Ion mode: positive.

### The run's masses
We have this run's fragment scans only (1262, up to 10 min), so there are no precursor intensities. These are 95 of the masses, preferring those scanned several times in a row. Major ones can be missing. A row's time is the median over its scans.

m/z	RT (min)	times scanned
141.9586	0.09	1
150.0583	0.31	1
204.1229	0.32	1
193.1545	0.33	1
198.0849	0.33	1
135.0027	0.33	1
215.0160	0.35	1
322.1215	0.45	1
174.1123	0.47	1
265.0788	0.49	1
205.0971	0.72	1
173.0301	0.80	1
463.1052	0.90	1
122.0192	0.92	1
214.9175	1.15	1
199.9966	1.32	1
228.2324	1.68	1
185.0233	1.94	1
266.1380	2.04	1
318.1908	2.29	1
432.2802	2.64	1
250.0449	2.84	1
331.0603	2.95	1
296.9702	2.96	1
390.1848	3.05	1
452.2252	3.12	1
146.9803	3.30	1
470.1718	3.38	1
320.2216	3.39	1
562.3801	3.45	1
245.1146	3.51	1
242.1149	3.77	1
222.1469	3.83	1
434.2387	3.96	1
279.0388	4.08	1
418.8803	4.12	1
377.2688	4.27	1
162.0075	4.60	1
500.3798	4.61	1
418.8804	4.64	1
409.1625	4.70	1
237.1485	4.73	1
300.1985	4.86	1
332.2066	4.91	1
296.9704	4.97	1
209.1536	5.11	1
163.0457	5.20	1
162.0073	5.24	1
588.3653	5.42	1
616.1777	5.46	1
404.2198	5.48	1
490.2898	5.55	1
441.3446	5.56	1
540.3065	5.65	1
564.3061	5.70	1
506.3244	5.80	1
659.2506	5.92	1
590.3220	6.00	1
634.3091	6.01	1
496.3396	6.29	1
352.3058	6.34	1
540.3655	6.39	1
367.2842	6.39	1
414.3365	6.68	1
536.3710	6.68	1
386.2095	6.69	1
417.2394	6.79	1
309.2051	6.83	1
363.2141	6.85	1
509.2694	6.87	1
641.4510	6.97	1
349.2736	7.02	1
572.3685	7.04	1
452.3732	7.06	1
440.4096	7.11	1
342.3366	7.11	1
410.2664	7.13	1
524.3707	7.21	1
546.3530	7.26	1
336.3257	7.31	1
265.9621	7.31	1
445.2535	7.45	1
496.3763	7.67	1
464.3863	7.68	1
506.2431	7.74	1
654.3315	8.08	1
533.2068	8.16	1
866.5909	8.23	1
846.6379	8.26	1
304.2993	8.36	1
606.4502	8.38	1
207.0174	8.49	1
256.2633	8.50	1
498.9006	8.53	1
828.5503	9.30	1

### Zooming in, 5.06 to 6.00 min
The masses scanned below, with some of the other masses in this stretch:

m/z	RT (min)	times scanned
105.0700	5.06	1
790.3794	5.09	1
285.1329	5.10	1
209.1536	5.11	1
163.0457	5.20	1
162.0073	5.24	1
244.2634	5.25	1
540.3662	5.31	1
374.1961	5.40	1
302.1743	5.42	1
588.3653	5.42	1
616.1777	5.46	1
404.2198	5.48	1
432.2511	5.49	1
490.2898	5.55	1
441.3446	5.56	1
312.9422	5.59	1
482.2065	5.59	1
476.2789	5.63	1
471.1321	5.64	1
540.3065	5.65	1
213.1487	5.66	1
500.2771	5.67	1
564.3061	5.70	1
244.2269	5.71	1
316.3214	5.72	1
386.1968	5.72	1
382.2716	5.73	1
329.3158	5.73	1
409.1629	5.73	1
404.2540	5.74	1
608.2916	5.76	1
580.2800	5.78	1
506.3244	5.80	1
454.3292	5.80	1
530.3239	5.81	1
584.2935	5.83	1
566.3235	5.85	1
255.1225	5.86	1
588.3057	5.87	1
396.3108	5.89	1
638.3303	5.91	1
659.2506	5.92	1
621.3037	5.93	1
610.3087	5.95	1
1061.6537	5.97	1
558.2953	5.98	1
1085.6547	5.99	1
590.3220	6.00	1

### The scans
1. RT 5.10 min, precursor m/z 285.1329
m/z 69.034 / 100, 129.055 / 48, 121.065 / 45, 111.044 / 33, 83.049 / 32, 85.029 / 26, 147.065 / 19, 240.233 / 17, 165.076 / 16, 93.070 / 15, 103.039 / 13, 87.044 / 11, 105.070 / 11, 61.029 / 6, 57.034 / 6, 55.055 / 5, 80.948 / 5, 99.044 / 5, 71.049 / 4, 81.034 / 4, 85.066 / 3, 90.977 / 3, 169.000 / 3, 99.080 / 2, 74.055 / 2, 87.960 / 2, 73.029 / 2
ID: Ion C14H21O6+, likely [M+H]+ of C14H20O6; structure open. Estimated probability 0.99.
Chance of each structure for C14H20O6 [M+H]+:
11% Cc1ccc(C2OCC(O)C(C(O)C(O)CO)O2)cc1
9% Cc1ccc(C2OC(CO)C(O)C(C(O)CO)O2)cc1
6% OCC(O)C1OCc2ccccc2COC1C(O)CO
74% not listed
Peak formulas, by exact mass:
m/z 165.076 C6H13O5+ loss of C8H8O
m/z 147.065 C6H11O4+ loss of C8H10O2
m/z 129.055 C6H9O3+ loss of C8H12O3
m/z 121.065 C8H9O+ loss of C6H12O5
m/z 111.044 C6H7O2+ loss of C8H14O4
m/z 105.070 C8H9+ loss of C6H12O6
m/z 103.039 C4H7O3+ loss of C10H14O3
m/z 99.044 C5H7O2+ loss of C9H14O4
m/z 93.070 C7H9+ loss of C7H12O6
m/z 87.044 C4H7O2+ loss of C10H14O4
m/z 85.029 C4H5O2+
m/z 83.049 C5H7O+
m/z 71.049 C4H7O+
m/z 69.034 C4H5O+
m/z 61.029 C2H5O2+
m/z 57.034 C3H5O+
m/z 55.055 C4H7+

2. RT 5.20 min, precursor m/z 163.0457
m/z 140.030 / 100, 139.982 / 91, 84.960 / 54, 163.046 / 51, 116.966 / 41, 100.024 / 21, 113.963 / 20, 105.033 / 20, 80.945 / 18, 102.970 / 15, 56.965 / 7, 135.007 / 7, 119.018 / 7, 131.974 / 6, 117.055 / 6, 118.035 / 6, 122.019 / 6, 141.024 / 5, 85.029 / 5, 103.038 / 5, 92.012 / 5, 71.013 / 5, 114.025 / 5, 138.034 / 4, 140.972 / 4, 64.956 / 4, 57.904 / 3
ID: By mass alone: 85.029 C4H5O2+.

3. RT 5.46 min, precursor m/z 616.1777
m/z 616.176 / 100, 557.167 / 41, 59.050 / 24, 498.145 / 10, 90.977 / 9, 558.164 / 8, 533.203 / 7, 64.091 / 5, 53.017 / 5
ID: Ion C27H28F2N7O6S+; neutral C27H27F2N7O6S, RDBE 17; structure open.
Peak formulas, by exact mass:
m/z 616.176 precursor
m/z 558.164 C26H26F2N5O5S+ loss of CH2N2O
m/z 533.203 C26H27N7O6+•
m/z 59.050 C3H7O+

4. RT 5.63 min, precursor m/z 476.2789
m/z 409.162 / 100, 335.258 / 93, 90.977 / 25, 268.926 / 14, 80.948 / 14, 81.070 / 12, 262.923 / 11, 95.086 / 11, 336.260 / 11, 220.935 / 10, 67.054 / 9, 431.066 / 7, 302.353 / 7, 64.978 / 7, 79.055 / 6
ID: Fragments are those of a lysophosphatidylethanolamine. Mass fits LPE 18:3, C23H42NO7P, as [M+H]+.
Peak formulas, by exact mass:
m/z 335.258 C21H35O3+ loss of C2H8NO4P
m/z 95.086 C7H11+
m/z 81.070 C6H9+
m/z 79.055 C6H7+
m/z 67.054 C5H7+

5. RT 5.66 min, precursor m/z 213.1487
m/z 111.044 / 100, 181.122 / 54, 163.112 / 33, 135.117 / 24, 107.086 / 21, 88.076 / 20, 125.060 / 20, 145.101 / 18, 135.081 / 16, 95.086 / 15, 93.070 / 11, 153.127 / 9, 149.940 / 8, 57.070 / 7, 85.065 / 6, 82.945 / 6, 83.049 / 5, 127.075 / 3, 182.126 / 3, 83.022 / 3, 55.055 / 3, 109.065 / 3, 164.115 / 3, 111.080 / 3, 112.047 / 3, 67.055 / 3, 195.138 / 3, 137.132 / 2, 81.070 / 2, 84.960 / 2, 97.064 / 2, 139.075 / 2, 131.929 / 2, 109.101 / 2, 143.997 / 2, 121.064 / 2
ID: Ion formula C12H21O3+; adduct and structure open. Possibly formed in the source. Estimated probability 1.00.
Peak formulas, by exact mass:
m/z 181.122 C11H17O2+ loss of CH4O
m/z 163.112 C11H15O+
m/z 153.127 C10H17O+ loss of C2H4O2
m/z 145.101 C11H13+
m/z 135.117 C10H15+ loss of C2H6O3
m/z 135.081 C9H11O+
m/z 125.060 C7H9O2+ loss of C5H12O
m/z 111.044 C6H7O2+ loss of C6H14O
m/z 107.086 C8H11+ loss of C4H10O3
m/z 95.086 C7H11+ loss of C5H10O3
m/z 93.070 C7H9+ loss of C5H12O3
m/z 85.065 C5H9O+ loss of C7H12O2
m/z 83.049 C5H7O+ loss of C7H14O2
m/z 57.070 C4H9+ loss of C8H12O3

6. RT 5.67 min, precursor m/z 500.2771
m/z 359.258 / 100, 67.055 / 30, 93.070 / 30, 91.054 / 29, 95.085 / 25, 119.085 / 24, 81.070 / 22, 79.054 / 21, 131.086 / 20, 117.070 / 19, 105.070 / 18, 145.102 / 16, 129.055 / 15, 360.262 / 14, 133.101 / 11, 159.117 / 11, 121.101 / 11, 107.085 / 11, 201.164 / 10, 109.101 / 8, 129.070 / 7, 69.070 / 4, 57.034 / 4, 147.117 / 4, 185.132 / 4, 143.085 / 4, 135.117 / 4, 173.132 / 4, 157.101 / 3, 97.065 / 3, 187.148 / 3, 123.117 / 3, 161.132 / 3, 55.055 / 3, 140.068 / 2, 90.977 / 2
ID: lysophosphatidylethanolamine; LPE 20:5; C25H42NO7P; [M+H]+.
Peak formulas, by exact mass:
m/z 359.258 C23H35O3+ loss of C2H8NO4P
m/z 201.164 C15H21+
m/z 159.117 C12H15+
m/z 145.102 C11H13+
m/z 133.101 C10H13+
m/z 131.086 C10H11+
m/z 129.070 C10H9+
m/z 129.055 C6H9O3+
m/z 121.101 C9H13+
m/z 119.085 C9H11+
m/z 117.070 C9H9+
m/z 109.101 C8H13+
m/z 107.085 C8H11+
m/z 105.070 C8H9+
m/z 95.085 C7H11+
m/z 93.070 C7H9+
m/z 91.054 C7H7+
m/z 81.070 C6H9+
m/z 79.054 C6H7+
m/z 69.070 C5H9+
m/z 67.055 C5H7+
m/z 57.034 C3H5O+

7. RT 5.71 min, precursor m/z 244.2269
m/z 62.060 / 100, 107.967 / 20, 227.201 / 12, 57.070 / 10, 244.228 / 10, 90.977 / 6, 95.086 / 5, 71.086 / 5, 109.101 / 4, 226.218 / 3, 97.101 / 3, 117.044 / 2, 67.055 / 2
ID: C14H29NO2, seen as [M+H]+. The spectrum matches N-lauroylethanolamine, CCCCCCCCCCCC(=O)NCCO (MSI level 2). The spectrum does not place double bonds or branches. Belongs to Organic nitrogen compounds / Organonitrogen compounds.
Peak formulas, by exact mass:
m/z 244.228 precursor
m/z 227.201 C14H27O2+ loss of NH3
m/z 226.218 C14H28NO+ loss of H2O
m/z 109.101 C8H13+
m/z 95.086 C7H11+
m/z 71.086 C5H11+ loss of C9H19NO2
m/z 62.060 C2H8NO+ loss of C12H22O
m/z 57.070 C4H9+ loss of C10H21NO2

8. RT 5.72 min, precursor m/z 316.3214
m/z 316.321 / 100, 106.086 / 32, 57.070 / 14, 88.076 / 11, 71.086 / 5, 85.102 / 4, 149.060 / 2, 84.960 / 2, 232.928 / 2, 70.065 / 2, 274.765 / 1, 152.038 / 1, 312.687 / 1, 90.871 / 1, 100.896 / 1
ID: Ion formula C19H42NO2+; adduct and structure open. Estimated probability 1.00.
Peak formulas, by exact mass:
m/z 316.321 precursor
m/z 85.102 C6H13+
m/z 71.086 C5H11+
m/z 57.070 C4H9+

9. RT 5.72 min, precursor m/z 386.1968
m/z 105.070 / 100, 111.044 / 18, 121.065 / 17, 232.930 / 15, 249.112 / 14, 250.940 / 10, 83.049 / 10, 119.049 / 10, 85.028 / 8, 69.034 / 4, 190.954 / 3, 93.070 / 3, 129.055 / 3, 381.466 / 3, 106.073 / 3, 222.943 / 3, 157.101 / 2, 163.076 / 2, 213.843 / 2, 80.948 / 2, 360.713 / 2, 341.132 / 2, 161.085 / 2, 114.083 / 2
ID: Ion C22H28NO5+, likely [M+NH4]+ of C22H24O5; structure open. Estimated probability 0.96.
Peak formulas, by exact mass:
m/z 249.112 C14H17O4+ loss of C8H11NO
m/z 121.065 C8H9O+
m/z 119.049 C8H7O+
m/z 111.044 C6H7O2+
m/z 105.070 C8H9+
m/z 85.028 C4H5O2+
m/z 83.049 C5H7O+

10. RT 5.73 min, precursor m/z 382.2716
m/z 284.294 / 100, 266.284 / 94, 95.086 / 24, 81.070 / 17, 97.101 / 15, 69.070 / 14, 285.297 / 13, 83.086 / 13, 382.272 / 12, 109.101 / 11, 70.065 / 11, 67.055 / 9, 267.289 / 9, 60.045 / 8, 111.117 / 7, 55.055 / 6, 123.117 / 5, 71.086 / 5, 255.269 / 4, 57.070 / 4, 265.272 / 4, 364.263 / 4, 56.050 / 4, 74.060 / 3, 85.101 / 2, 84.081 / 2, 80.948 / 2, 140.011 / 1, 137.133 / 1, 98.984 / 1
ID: [M+H]+ of C18H40NO5P. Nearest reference: SPBP 18:0;O2; the fit is partial. (sphingoid base phosphate).
Peak formulas, by exact mass:
m/z 382.272 precursor
m/z 284.294 C18H38NO+ loss of H3PO4
m/z 255.269 C17H35O+ loss of CH6NO4P
m/z 111.117 C8H15+
m/z 95.086 C7H11+
m/z 81.070 C6H9+
m/z 60.045 C2H6NO+

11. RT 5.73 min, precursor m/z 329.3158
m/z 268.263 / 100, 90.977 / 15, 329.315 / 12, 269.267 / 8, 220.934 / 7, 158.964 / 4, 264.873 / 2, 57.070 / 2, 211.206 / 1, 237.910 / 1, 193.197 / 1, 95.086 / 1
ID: Best ion formula, uncertain: C19H41N2O2+. The call may need more than this one scan. Estimated probability 0.70.
Chance of each structure for C19H40N2O2 [M+H]+:
29% N,N-dimethyl-3-(tetradecanoylamino)propan-1-amine oxide, CCCCCCCCCCCCCC(=O)NCCC[N+](C)(C)[O-]
71% not listed
Peak formulas, by exact mass:
m/z 329.315 precursor
m/z 268.263 C17H34NO+ loss of C2H7NO

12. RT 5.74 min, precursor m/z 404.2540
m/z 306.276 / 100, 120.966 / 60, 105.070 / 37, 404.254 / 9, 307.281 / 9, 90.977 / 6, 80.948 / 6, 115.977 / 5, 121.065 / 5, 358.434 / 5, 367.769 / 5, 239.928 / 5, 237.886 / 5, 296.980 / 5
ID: Comes out with scan 10, and together they fit one molecule, C18H40NO5P, as [M+H]+ there and [M+Na]+ here. Likely the lipid SPBP 18:0;O2 (C18H40NO5P, [M+Na]+). This ion alone may not settle the call. Estimated probability 0.85.
Peak formulas, by exact mass:
m/z 404.254 precursor
m/z 306.276 C18H37NNaO+ loss of H3PO4
m/z 121.065 C8H9O+
m/z 105.070 C8H9+

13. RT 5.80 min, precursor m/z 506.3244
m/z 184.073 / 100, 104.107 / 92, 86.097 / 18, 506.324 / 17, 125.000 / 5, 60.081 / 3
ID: Level 3: LPC 17:2 | C25H48NO7P | [M+H]+.
Peak formulas, by exact mass:
m/z 506.324 precursor
m/z 184.073 C5H15NO4P+
m/z 125.000 C2H6O4P+
m/z 104.107 C5H14NO+
m/z 86.097 C5H12N+

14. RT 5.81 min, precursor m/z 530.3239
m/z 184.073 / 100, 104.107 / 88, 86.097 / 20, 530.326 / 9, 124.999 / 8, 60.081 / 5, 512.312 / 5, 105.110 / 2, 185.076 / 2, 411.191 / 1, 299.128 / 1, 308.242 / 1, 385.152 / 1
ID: lysophosphatidylcholine; LPC 19:4; C27H48NO7P; [M+H]+.
Peak formulas, by exact mass:
m/z 530.326 precursor
m/z 512.312 C27H47NO6P+ loss of H2O
m/z 184.073 C5H15NO4P+
m/z 124.999 C2H6O4P+
m/z 104.107 C5H14NO+
m/z 86.097 C5H12N+
m/z 60.081 C3H10N+

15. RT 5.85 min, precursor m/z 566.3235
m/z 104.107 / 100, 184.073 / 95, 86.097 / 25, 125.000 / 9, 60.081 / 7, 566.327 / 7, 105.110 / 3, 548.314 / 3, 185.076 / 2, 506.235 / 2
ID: Ion formula C28H50NNaO7P+; adduct and structure open. Estimated probability 0.98. Class: Glycerophospholipids.
Peak formulas, by exact mass:
m/z 566.327 precursor
m/z 104.107 C5H14NO+
m/z 86.097 C5H12N+
m/z 60.081 C3H10N+

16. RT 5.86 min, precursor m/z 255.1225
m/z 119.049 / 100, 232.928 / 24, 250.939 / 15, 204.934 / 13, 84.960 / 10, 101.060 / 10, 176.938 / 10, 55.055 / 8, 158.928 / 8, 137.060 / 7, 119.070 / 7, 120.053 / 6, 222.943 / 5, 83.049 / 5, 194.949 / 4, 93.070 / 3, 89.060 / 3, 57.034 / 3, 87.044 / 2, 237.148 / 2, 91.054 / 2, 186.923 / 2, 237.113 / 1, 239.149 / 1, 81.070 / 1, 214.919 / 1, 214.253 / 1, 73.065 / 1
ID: Ion C13H19O5+, likely [M+H]+ of C13H18O5; structure open. Estimated probability 0.92. Class: Benzene and substituted derivatives.
Chance of each structure for C13H18O5 [M+H]+:
38% [3-hydroxy-2,2-bis(hydroxymethyl)propyl] 4-methylbenzoate, Cc1ccc(C(=O)OCC(CO)(CO)CO)cc1
62% not listed
Peak formulas, by exact mass:
m/z 137.060 C8H9O2+ loss of C5H10O3
m/z 119.070 C5H11O3+ loss of C8H8O2
m/z 119.049 C8H7O+ loss of C5H12O4
m/z 101.060 C5H9O2+ loss of C8H10O3
m/z 83.049 C5H7O+ loss of C8H12O4
m/z 55.055 C4H7+

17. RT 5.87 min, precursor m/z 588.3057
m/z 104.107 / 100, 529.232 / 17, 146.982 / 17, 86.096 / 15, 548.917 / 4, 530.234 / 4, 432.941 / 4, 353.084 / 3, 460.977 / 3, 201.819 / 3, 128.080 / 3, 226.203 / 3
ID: A weak lead: LPC 22:7, C30H48NO7P, [M+Na]+. Estimated probability 0.58.
Peak formulas, by exact mass:
m/z 529.232 C27H39NaO7P+ loss of C3H9N
m/z 146.982 C2H5NaO4P+
m/z 104.107 C5H14NO+
m/z 86.096 C5H12N+

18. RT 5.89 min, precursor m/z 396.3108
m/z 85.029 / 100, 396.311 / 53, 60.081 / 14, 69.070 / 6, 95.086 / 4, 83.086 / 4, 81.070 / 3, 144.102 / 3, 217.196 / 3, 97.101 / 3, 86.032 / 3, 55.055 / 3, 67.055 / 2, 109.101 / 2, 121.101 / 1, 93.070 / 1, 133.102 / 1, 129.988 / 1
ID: Ion formula C23H42NO4+; adduct and structure open. Estimated probability 1.00. Class: Fatty Acyls.
Peak formulas, by exact mass:
m/z 396.311 precursor
m/z 85.029 C4H5O2+
m/z 69.070 C5H9+
m/z 60.081 C3H10N+

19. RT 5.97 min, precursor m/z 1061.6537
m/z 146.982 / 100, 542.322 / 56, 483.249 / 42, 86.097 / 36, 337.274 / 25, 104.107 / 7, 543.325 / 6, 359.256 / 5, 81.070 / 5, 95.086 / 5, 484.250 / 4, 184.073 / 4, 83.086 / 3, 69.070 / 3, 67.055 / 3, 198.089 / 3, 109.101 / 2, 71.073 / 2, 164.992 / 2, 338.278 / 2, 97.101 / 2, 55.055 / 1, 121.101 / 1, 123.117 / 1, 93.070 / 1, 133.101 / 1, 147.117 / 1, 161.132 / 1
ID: Ion formula C52H100N2NaO14P2+; adduct and structure open. Estimated probability 0.90. Class: Glycerophospholipids.
Peak formulas, by exact mass:
m/z 359.256 C21H36NaO3+
m/z 146.982 C2H5NaO4P+
m/z 104.107 C5H14NO+
m/z 95.086 C7H11+
m/z 86.097 C5H12N+
m/z 81.070 C6H9+

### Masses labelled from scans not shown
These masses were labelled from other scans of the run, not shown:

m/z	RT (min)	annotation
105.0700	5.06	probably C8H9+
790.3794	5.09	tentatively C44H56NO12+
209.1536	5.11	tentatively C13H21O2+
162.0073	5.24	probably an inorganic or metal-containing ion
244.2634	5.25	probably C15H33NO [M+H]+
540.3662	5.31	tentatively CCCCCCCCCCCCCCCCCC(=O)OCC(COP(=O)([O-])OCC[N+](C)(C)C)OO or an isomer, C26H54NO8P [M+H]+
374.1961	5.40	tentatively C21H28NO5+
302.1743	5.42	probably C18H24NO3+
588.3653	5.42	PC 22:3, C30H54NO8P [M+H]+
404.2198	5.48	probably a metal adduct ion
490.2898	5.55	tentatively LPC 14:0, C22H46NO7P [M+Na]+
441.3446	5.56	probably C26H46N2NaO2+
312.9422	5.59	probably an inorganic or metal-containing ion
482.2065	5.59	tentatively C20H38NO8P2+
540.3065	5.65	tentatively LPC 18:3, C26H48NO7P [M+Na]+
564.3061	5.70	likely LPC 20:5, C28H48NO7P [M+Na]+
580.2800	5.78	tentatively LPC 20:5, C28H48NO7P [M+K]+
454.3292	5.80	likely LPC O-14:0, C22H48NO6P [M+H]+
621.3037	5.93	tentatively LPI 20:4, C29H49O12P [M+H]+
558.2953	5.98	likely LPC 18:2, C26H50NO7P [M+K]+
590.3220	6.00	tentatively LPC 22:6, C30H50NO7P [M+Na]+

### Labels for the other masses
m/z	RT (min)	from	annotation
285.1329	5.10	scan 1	probably C14H20O6 [M+H]+
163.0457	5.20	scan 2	no label
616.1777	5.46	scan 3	C27H28F2N7O6S+
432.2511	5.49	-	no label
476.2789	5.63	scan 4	LPE 18:3, C23H42NO7P [M+H]+
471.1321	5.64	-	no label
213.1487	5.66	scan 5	C12H21O3+
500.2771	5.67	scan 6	LPE 20:5, C25H42NO7P [M+H]+
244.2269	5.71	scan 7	putatively N-lauroylethanolamine or an isomer, C14H29NO2 [M+H]+
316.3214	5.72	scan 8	C19H42NO2+
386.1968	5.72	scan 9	probably C22H24O5 [M+NH4]+
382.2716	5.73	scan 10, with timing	probably [M+H]+ of the molecule that gives 404.2540 (likely SPBP 18:0;O2)
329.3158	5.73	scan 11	tentatively C19H41N2O2+
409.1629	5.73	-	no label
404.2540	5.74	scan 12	likely SPBP 18:0;O2, C18H40NO5P [M+Na]+
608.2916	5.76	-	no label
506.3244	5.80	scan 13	LPC 17:2, C25H48NO7P [M+H]+
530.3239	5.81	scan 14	LPC 19:4, C27H48NO7P [M+H]+
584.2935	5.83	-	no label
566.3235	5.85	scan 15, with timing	C28H50NNaO7P+, though it may just be [M+H]+ of the molecule that gives 588.3057 (tentatively LPC 22:7)
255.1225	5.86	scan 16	probably C13H18O5 [M+H]+
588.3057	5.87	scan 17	tentatively LPC 22:7, C30H48NO7P [M+Na]+
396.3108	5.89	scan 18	C23H42NO4+
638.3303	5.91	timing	probably [M+NH4]+ of the molecule that gives 621.3037 (tentatively LPI 20:4)
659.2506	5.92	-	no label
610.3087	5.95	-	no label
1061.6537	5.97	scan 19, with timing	probably [2M+Na]+ of the molecule that gives 558.2953 (likely LPC 18:2)
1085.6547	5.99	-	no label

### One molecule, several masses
- At 5.74 min, 2 masses probably come from one molecule, likely SPBP 18:0;O2 (C18H40NO5P): 404.2540 [M+Na]+ and 382.2716 [M+H]+.
- At 5.93 min, 2 masses probably come from one molecule, tentatively LPI 20:4 (C29H49O12P): 621.3037 [M+H]+ and 638.3303 [M+NH4]+.
- At 5.98 min, 2 masses probably come from one molecule, likely LPC 18:2 (C26H50NO7P): 558.2953 [M+K]+ and 1061.6537 [2M+Na]+.